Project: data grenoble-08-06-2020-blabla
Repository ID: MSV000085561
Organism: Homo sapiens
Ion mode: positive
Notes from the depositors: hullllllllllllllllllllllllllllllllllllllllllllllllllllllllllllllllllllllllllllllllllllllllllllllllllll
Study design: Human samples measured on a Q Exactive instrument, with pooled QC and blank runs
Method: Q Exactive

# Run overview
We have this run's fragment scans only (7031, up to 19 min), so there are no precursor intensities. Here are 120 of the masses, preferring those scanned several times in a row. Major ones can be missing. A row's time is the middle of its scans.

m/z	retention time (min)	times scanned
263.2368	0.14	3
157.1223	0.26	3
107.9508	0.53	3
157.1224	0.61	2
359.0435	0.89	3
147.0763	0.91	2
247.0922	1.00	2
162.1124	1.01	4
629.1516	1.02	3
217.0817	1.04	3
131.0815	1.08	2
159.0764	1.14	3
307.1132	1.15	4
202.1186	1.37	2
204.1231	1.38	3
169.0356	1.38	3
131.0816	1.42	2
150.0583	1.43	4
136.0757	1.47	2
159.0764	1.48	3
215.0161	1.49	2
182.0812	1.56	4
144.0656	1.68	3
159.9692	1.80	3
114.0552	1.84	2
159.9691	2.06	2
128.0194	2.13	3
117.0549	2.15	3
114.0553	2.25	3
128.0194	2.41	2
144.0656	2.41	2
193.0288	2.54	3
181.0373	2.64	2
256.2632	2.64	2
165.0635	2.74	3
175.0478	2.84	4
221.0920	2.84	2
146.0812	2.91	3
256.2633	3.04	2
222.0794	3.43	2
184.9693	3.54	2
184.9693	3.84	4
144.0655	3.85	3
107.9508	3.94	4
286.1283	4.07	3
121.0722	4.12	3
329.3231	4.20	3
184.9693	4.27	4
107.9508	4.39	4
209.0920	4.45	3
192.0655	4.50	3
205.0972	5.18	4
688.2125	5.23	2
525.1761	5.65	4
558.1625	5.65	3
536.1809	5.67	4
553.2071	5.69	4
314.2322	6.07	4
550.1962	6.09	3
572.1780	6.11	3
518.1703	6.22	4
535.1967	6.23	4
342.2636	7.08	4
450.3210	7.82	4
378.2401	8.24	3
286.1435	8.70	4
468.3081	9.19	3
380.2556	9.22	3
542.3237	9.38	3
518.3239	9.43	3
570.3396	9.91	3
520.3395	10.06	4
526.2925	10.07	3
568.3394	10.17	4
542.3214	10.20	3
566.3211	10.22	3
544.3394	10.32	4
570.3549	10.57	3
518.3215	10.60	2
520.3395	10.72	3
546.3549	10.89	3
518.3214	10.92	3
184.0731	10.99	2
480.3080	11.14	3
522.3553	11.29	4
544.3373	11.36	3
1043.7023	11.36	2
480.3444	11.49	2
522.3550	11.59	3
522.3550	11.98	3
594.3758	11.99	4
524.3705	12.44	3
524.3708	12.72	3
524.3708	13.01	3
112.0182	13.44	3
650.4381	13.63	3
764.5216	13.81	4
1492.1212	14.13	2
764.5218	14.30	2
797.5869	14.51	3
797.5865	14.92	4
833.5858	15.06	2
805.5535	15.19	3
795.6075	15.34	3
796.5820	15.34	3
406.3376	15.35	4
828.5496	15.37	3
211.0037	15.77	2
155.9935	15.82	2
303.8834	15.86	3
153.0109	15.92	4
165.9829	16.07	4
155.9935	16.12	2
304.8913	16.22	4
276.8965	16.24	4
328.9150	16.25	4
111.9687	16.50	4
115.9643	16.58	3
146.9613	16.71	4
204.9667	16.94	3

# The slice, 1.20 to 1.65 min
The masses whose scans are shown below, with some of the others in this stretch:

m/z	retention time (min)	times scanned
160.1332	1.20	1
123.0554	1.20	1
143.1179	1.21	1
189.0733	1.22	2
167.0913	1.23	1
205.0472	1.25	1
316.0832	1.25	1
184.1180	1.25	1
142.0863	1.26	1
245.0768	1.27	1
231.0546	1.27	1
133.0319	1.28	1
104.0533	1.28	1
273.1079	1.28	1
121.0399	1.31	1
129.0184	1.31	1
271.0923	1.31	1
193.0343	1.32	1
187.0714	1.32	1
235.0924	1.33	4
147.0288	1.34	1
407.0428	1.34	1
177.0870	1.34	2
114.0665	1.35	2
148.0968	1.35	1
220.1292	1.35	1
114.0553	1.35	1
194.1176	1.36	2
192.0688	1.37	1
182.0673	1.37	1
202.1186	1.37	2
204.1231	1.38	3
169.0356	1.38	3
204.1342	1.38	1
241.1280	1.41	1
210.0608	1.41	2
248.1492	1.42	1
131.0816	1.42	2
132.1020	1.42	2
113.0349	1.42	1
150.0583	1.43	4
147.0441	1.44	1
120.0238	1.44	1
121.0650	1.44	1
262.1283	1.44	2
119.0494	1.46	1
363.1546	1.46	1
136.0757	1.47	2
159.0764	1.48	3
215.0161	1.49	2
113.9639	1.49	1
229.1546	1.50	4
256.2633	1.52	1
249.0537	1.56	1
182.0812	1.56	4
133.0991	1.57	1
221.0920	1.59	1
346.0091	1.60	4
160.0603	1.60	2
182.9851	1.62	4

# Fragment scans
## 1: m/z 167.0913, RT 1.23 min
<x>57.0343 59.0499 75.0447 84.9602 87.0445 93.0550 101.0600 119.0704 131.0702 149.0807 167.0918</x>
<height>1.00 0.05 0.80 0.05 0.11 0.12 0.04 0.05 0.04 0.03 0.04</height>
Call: [M+H]+ of C6H14O5, probably Diglycerol, OCC(O)COCC(O)CO.
Assigned peaks:
57.0343 C3H5O+
59.0499 C3H7O+
75.0447 C3H7O2+ (loss of C3H8O3)
87.0445 C4H7O2+
93.0550 C3H9O3+ (loss of C3H6O2)
101.0600 C5H9O2+
119.0704 C5H11O3+ (loss of CH4O2)
131.0702 C6H11O3+ (loss of 2 H2O)
167.0918 precursor
Structure candidates for C6H14O5 [M+H]+, most likely first:
0.72 Diglycerol, OCC(O)COCC(O)CO
0.28 none of these

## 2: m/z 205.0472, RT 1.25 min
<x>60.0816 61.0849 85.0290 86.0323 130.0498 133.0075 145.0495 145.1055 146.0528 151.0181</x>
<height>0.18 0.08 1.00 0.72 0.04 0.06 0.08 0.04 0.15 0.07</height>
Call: Appears at about the same time as scan 1, and together they fit one molecule, C6H14O5, as [M+H]+ there and [M+K]+ here. So this ion is probably C6H14KO5+.

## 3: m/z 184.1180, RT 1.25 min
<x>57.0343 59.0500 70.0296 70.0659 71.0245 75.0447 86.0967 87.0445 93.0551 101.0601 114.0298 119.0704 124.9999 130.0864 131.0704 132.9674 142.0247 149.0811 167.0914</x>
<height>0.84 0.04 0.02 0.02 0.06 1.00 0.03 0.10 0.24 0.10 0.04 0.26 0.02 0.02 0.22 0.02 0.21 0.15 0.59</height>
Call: Appears at about the same time as scan 1, and together they fit one molecule, C6H14O5, as [M+H]+ there and [M+NH4]+ here. The ion is then C6H18NO5+.
Assigned peaks:
57.0343 C3H5O+
59.0500 C3H7O+
75.0447 C3H7O2+
87.0445 C4H7O2+
93.0551 C3H9O3+ (loss of C3H9NO2)
101.0601 C5H9O2+
119.0704 C5H11O3+
131.0704 C6H11O3+ (loss of 2 H2O + NH3)
149.0811 C6H13O4+ (loss of H2O + NH3)
167.0914 C6H15O5+ (loss of NH3)
Structure candidates for C6H14O5 [M+NH4]+, most likely first:
0.48 Diglycerol, OCC(O)COCC(O)CO
0.52 none of these

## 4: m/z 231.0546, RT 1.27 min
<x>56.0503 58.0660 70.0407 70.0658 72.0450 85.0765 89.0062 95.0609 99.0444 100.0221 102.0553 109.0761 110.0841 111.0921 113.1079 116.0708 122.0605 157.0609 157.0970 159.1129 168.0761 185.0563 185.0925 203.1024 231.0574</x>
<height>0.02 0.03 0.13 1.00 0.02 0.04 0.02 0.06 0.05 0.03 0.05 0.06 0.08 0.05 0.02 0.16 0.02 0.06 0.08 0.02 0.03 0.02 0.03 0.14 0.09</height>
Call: Ranked ion formulas (unconfirmed): C7H11N4O3S+ 0.62. The first would be C7H10N4O3S as [M+H]+. Assuming C7H11N4O3S+: assigned ions: 157.0609 C6H9N2O3+, 116.0708 C5H10NO2+, 111.0921 C6H11N2+, 109.0761 C6H9N2+, 102.0553 C4H8NO2+, 99.0444 C5H7O2+, 95.0609 C5H7N2+, 70.0658 C4H8N+.

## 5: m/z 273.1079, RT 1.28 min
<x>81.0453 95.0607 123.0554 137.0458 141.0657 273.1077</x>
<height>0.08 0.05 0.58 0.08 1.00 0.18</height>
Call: Likely formula C11H16N2O6 ([M+H]+, ion C11H17N2O6+).
Assigned peaks:
81.0453 C4H5N2+
95.0607 C5H7N2+
123.0554 C6H7N2O+
137.0458 C4H9O5+
141.0657 C6H9N2O2+
273.1077 precursor
Structure candidates for C11H16N2O6 [M+H]+, most likely first:
0.18 O=C(O)CCc1cn(C2OC(CO)C(O)C2O)cn1 (in silico)
0.82 none of these

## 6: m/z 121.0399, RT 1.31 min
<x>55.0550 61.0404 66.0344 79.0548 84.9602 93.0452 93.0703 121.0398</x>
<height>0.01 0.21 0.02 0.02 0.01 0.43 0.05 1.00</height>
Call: Composition C6H5N2O+; not identified further.
Assigned peaks:
66.0344 C4H4N+ (loss of C2HNO)
93.0452 C5H5N2+ (loss of CO)
121.0398 precursor

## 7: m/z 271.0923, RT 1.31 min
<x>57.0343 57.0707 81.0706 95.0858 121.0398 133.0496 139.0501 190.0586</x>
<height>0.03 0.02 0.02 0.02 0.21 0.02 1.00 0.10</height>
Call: Likely formula C11H14N2O6 ([M+H]+, ion C11H15N2O6+).
Assigned peaks:
121.0398 C6H5N2O+
139.0501 C6H7N2O2+
Structure candidates for C11H14N2O6 [M+H]+, most likely first:
0.18 Clitidine, N=c1ccn(C2OC(CO)C(O)C2O)cc1C(=O)O
0.17 O=C(O)C=Cc1cn(C2OC(CO)C(O)C2O)cn1 (in silico)
0.65 none of these

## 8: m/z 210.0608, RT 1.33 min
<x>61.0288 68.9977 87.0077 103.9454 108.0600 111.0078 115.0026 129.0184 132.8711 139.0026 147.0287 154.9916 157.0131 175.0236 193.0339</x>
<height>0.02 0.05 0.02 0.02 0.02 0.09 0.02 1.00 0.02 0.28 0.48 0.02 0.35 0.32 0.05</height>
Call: Citric acid, C6H8O7, [M+NH4]+, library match (level 2). SMILES OC(=O)CC(O)(CC(=O)O)C(=O)O.
Assigned peaks:
68.9977 C3HO2+
87.0077 C3H3O3+
111.0078 C5H3O3+
115.0026 C4H3O4+
129.0184 C5H5O4+
147.0287 C5H7O5+ (loss of CH5NO2)
157.0131 C6H5O5+ (loss of 2 H2O + NH3)
175.0236 C6H7O6+ (loss of H2O + NH3)
193.0339 C6H9O7+ (loss of NH3)

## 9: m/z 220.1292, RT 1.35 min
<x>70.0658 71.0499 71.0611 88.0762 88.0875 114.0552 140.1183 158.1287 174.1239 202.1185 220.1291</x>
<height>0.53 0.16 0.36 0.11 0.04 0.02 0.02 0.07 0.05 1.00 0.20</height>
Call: Likely formula C8H17N3O4 ([M+H]+, ion C8H18N3O4+).
Assigned peaks:
70.0658 C4H8N+
71.0499 C4H7O+
71.0611 C3H7N2+
88.0762 C4H10NO+
158.1287 C7H16N3O+ (loss of CH2O3)
174.1239 C7H16N3O2+ (loss of CH2O2)
202.1185 C8H16N3O3+ (loss of H2O)
220.1291 precursor

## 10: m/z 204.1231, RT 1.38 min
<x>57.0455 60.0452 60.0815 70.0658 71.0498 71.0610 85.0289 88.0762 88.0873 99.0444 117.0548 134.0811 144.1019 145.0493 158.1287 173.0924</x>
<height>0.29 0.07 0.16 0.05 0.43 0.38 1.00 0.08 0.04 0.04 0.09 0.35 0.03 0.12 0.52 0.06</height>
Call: Composition C9H18NO4+; not identified further. A better scan would help confirm this.
Assigned peaks:
60.0452 C2H6NO+
60.0815 C3H10N+
70.0658 C4H8N+
71.0498 C4H7O+
85.0289 C4H5O2+
88.0762 C4H10NO+
99.0444 C5H7O2+
117.0548 C5H9O3+ (loss of C4H9NO)
134.0811 C5H12NO3+ (loss of C4H6O)
145.0493 C6H9O4+ (loss of C3H9N)

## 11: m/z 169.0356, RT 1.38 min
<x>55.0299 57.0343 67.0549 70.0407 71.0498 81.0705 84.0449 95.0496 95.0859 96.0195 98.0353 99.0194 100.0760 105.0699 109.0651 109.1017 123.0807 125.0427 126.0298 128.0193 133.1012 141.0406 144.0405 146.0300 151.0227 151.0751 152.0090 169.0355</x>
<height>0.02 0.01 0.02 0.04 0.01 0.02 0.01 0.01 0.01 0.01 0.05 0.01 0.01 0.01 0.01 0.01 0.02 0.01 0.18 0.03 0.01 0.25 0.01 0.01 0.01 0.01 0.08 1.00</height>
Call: [M+H]+ of C5H4N4O3, probably Uric acid, O=c1[nH]c(=O)c2[nH]c(O)nc2[nH]1.
Assigned peaks:
55.0299 C2H3N2+
96.0195 C3H2N3O+ (loss of C2H3NO2)
98.0353 C3H4N3O+ (loss of C2HNO2)
99.0194 C3H3N2O2+ (loss of C2H2N2O)
126.0298 C4H4N3O2+ (loss of HNCO)
141.0406 C4H5N4O2+ (loss of CO)
169.0355 precursor
Structure candidates for C5H4N4O3 [M+H]+, most likely first:
0.86 Uric acid, O=c1[nH]c(=O)c2[nH]c(O)nc2[nH]1
0.04 2,4-dihydro-1H-pyrazolo[4,3-d]pyrimidine-3,5,7-trione, O=c1[nH]c(=O)c2[nH][nH]c(=O)c2[nH]1
0.10 none of these

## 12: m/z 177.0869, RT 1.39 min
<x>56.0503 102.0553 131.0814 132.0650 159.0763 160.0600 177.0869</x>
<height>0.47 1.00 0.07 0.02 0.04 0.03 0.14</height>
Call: [M+H]+ of C6H12N2O4, probably Ethylenediaminediacetic acid, O=C(O)CNCCNCC(=O)O. Likely class: Carboxylic acids and derivatives.
Assigned peaks:
56.0503 C3H6N+
102.0553 C4H8NO2+ (piece *CCNCC(=O)O)
131.0814 C5H11N2O2+ (loss of CH2O2)
177.0869 precursor
Structure candidates for C6H12N2O4 [M+H]+, most likely first:
0.72 Ethylenediaminediacetic acid, O=C(O)CNCCNCC(=O)O
0.11 2-[2-aminoethyl(carboxymethyl)amino]acetic acid, NCCN(CC(=O)O)CC(=O)O
0.17 none of these

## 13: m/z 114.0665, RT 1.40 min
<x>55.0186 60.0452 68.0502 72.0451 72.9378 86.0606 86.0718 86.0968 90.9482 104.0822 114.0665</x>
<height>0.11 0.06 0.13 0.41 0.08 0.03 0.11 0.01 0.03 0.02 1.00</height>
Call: Composition C4H8N3O+; not identified further. Likely class: Carboxylic acids and derivatives.
Assigned peaks:
55.0186 C3H3O+ (loss of CH5N3)
60.0452 C2H6NO+ (loss of C2H2N2)
72.0451 C3H6NO+ (loss of CH2N2)
86.0718 C3H8N3+ (loss of CO)
114.0665 precursor

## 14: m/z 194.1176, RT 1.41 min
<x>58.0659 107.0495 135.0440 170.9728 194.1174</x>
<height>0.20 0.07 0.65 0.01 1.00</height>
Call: [M]+ of C11H16NO2; best candidate, uncertain: (4-carboxyphenyl)methyl-trimethylazanium, C[N+](C)(C)Cc1ccc(C(=O)O)cc1.
Assigned peaks:
58.0659 C3H8N+
107.0495 C7H7O+ (loss of C4H9NO)
135.0440 C8H7O2+ (loss of C3H9N)
194.1174 precursor
Structure candidates for C11H16NO2 [M]+, most likely first:
0.58 (4-carboxyphenyl)methyl-trimethylazanium, C[N+](C)(C)Cc1ccc(C(=O)O)cc1
0.06 (3-carboxyphenyl)methyl-trimethylazanium, C[N+](C)(C)Cc1cccc(C(=O)O)c1
0.36 none of these

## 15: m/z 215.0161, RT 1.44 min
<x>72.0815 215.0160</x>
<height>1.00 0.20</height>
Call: Appears at about the same time as scan 8, and the two masses fit one molecule, C6H8O7, as [M+NH4]+ there and [M+Na]+ here. That would make the ion C6H8NaO7+.

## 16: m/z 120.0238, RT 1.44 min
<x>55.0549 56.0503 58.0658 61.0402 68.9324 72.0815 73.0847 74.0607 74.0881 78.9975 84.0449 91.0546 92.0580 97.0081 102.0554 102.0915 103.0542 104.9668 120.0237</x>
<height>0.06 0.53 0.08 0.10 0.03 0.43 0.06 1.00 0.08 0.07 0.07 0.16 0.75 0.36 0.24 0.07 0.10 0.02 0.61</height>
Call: Small ions: 55.0549 C4H7+.

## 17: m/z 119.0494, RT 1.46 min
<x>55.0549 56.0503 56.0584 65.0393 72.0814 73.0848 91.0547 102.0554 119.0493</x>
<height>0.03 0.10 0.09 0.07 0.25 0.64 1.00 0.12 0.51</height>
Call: Composition C8H7O+; not identified further. A better scan would help confirm this.

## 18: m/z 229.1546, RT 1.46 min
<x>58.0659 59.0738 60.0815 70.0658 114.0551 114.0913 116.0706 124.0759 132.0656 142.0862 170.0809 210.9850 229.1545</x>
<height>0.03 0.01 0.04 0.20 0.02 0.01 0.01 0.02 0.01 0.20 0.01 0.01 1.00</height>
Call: [M]+ of C11H21N2O3, probably Tmap, CC(C(=O)N1CCCC1C(=O)[O-])[N+](C)(C)C.
Assigned peaks:
58.0659 C3H8N+
60.0815 C3H10N+ protonated trimethylamine
70.0658 C4H8N+ pyrrolinium (proline/pyrrolidine immonium)
114.0551 C5H8NO2+
114.0913 C6H12NO+
124.0759 C7H10NO+
132.0656 C5H10NO3+ (loss of C6H11N)
142.0862 C7H12NO2+ (loss of C4H9NO)
170.0809 C8H12NO3+ (loss of C3H9N)
229.1545 precursor
Structure candidates for C11H20N2O3 [M]+, most likely first:
0.70 Tmap, CC(C(=O)N1CCCC1C(=O)[O-])[N+](C)(C)C
0.30 none of these

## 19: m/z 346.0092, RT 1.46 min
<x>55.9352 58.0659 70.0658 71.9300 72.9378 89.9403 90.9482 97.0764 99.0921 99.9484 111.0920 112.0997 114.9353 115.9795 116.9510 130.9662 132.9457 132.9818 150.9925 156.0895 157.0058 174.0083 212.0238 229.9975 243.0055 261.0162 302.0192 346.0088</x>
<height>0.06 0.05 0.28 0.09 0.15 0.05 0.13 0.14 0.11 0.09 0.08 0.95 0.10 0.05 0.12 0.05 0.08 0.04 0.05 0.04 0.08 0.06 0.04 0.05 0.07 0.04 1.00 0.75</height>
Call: Probably not a sample metabolite as such: iron adduct ion, FeC10H14N2O8+.

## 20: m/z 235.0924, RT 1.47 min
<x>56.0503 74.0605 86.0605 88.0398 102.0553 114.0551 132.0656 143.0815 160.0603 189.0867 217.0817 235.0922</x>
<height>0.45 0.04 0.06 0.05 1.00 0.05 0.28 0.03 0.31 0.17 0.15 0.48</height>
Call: [M+H]+ of C8H14N2O6, probably Ethylenediaminetriacetic acid, O=C(O)CNCCN(CC(=O)O)CC(=O)O.
Assigned peaks:
56.0503 C3H6N+
74.0605 C3H8NO+
86.0605 C4H8NO+
88.0398 C3H6NO2+
102.0553 C4H8NO2+ (piece *CCNCC(=O)O)
114.0551 C5H8NO2+
132.0656 C5H10NO3+
160.0603 C6H10NO4+ (piece *CCN(CC(=O)O)CC(=O)O)
189.0867 C7H13N2O4+ (loss of CH2O2)
217.0817 C8H13N2O5+ (loss of H2O)
235.0922 precursor
Structure candidates for C8H14N2O6 [M+H]+, most likely first:
0.71 Ethylenediaminetriacetic acid, O=C(O)CNCCN(CC(=O)O)CC(=O)O
0.29 none of these

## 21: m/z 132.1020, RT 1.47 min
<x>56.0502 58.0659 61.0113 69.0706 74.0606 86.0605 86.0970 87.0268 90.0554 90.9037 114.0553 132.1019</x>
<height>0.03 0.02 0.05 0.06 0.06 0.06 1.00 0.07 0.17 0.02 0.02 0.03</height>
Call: [M+H]+ of C6H13NO2; a weak lead is Leucine, CC(C)CC(N)C(=O)O or something close to it.
Assigned peaks:
69.0706 C5H9+ (loss of CH5NO2)
74.0606 C3H8NO+ (loss of C3H6O)
86.0605 C4H8NO+ (loss of C2H6O)
86.0970 C5H12N+ (loss of CH2O2)
90.0554 C3H8NO2+ (loss of C3H6)
132.1019 precursor

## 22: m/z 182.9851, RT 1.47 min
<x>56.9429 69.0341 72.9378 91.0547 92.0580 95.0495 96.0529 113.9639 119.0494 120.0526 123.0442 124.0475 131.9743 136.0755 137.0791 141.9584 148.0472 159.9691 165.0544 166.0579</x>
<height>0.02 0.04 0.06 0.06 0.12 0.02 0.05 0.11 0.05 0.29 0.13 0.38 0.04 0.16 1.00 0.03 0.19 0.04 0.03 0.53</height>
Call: Reads as inorganic or metal-containing ion. A better scan would help confirm this.

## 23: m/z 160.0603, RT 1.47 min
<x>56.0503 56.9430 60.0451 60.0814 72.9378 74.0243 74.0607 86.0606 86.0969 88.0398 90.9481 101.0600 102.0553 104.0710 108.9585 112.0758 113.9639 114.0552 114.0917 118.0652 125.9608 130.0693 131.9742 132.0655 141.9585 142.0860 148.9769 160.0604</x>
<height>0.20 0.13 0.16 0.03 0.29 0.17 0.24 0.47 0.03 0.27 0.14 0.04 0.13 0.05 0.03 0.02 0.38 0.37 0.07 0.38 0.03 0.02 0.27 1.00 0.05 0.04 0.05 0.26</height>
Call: Best ion formula, uncertain: C6H10NO4+. May be an in-source fragment.
Assigned peaks:
56.0503 C3H6N+
60.0451 C2H6NO+
74.0243 C2H4NO2+ (loss of C4H6O2)
74.0607 C3H8NO+ (loss of C3H2O3)
86.0606 C4H8NO+ (loss of C2H2O3)
88.0398 C3H6NO2+ (loss of C3H4O2)
102.0553 C4H8NO2+ (loss of C2H2O2)
104.0710 C4H10NO2+ (loss of C2O2)
114.0552 C5H8NO2+ (loss of CH2O2)
132.0655 C5H10NO3+ (loss of CO)
160.0604 precursor

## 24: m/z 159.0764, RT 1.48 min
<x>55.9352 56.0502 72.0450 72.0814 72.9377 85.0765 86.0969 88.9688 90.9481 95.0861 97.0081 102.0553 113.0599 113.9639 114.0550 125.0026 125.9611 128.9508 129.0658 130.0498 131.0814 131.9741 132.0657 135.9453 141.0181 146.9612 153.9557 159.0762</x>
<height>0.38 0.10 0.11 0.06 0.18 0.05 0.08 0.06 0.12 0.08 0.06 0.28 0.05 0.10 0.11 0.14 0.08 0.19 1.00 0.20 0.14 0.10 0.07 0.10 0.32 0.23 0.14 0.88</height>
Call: Best ion formula, uncertain: C6H11N2O3+.

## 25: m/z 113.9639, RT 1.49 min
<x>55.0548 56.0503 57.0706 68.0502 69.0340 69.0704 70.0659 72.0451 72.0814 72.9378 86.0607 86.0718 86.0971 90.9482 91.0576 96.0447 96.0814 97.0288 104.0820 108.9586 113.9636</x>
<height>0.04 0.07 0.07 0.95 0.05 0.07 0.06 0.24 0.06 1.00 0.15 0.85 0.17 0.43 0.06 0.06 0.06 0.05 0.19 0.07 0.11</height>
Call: Probably not a sample metabolite as such: iron adduct ion, FeC2H4NO+.

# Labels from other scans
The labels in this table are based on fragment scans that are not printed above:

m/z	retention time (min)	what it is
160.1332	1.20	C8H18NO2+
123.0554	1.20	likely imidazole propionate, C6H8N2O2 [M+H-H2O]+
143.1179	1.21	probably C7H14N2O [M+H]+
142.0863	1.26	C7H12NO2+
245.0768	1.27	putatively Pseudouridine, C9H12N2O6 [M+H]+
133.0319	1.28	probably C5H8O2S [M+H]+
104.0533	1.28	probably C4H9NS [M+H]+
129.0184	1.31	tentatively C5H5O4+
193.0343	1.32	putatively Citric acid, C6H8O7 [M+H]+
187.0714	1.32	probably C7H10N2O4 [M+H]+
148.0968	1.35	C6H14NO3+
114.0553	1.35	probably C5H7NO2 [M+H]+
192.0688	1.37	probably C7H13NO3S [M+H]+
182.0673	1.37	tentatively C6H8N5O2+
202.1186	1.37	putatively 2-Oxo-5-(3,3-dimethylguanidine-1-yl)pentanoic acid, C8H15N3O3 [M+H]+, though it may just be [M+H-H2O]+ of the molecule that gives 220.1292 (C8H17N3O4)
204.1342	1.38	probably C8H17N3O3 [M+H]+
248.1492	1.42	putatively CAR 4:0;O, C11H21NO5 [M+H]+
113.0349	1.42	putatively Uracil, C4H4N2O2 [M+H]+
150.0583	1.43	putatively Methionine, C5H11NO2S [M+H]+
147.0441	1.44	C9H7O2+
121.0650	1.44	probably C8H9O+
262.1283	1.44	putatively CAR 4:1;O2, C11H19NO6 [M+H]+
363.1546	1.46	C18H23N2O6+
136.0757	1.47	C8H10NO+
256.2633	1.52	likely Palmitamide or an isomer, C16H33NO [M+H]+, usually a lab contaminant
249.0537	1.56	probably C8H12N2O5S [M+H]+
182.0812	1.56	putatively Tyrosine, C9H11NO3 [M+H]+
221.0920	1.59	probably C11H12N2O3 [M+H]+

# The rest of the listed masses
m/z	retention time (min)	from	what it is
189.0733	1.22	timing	probably [M+Na]+ of the molecule that gives 167.0913 (likely Diglycerol)
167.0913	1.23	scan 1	likely Diglycerol, C6H14O5 [M+H]+
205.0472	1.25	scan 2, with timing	probably [M+K]+ of the molecule that gives 167.0913 (likely Diglycerol)
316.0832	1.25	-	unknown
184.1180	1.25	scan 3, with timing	probably [M+NH4]+ of the molecule that gives 167.0913 (likely Diglycerol)
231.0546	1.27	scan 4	unknown
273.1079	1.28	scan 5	probably C11H16N2O6 [M+H]+
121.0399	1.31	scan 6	C6H5N2O+
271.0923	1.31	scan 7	probably C11H14N2O6 [M+H]+
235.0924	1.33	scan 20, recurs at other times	likely Ethylenediaminetriacetic acid, C8H14N2O6 [M+H]+ (perhaps background, or a peak's tail)
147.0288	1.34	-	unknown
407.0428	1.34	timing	probably [2M+Na]+ of the molecule that gives 210.0608 (putatively Citric acid)
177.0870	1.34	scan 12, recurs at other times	likely Ethylenediaminediacetic acid, C6H12N2O4 [M+H]+ (perhaps background, or a peak's tail)
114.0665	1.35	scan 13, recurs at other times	C4H8N3O+ (perhaps background, or a peak's tail)
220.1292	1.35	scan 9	probably C8H17N3O4 [M+H]+
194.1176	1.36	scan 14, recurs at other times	tentatively (4-carboxyphenyl)methyl-trimethylazanium, C11H16NO2 [M]+, usually a lab contaminant (perhaps background, or a peak's tail)
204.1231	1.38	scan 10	probably C9H18NO4+
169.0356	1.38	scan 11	likely Uric acid, C5H4N4O3 [M+H]+
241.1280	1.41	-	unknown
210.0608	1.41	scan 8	putatively Citric acid, C6H8O7 [M+NH4]+
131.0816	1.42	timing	probably [M+NH4]+ of the molecule that gives 114.0553 (C5H7NO2)
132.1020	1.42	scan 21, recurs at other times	tentatively Leucine or an isomer, C6H13NO2 [M+H]+ (perhaps background, or a peak's tail)
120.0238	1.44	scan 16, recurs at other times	unknown (perhaps background, or a peak's tail)
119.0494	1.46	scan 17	probably C8H7O+
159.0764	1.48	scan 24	tentatively C6H11N2O3+
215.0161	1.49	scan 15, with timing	probably [M+Na]+ of the molecule that gives 210.0608 (putatively Citric acid)
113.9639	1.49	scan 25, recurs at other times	probably an iron adduct ion (perhaps background, or a peak's tail)
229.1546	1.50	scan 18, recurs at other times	likely Tmap, C11H21N2O3 [M]+ (perhaps background, or a peak's tail)
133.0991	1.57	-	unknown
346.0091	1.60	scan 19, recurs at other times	probably an iron adduct ion (perhaps background, or a peak's tail)
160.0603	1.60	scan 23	tentatively C6H10NO4+
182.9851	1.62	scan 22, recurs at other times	probably an inorganic or metal-containing ion (perhaps background, or a peak's tail)

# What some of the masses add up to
- At 1.23 min, 4 masses probably come from one molecule, likely Diglycerol (C6H14O5): 167.0913 [M+H]+, 189.0733 [M+Na]+, 184.1180 [M+NH4]+ and 205.0472 [M+K]+.
- At 1.35 min, 2 masses probably come from one molecule, C5H7NO2: 114.0553 [M+H]+ and 131.0816 [M+NH4]+.
- At 1.41 min, 3 masses probably come from one molecule, putatively Citric acid (C6H8O7): 210.0608 [M+NH4]+, 215.0161 [M+Na]+ and 407.0428 [2M+Na]+.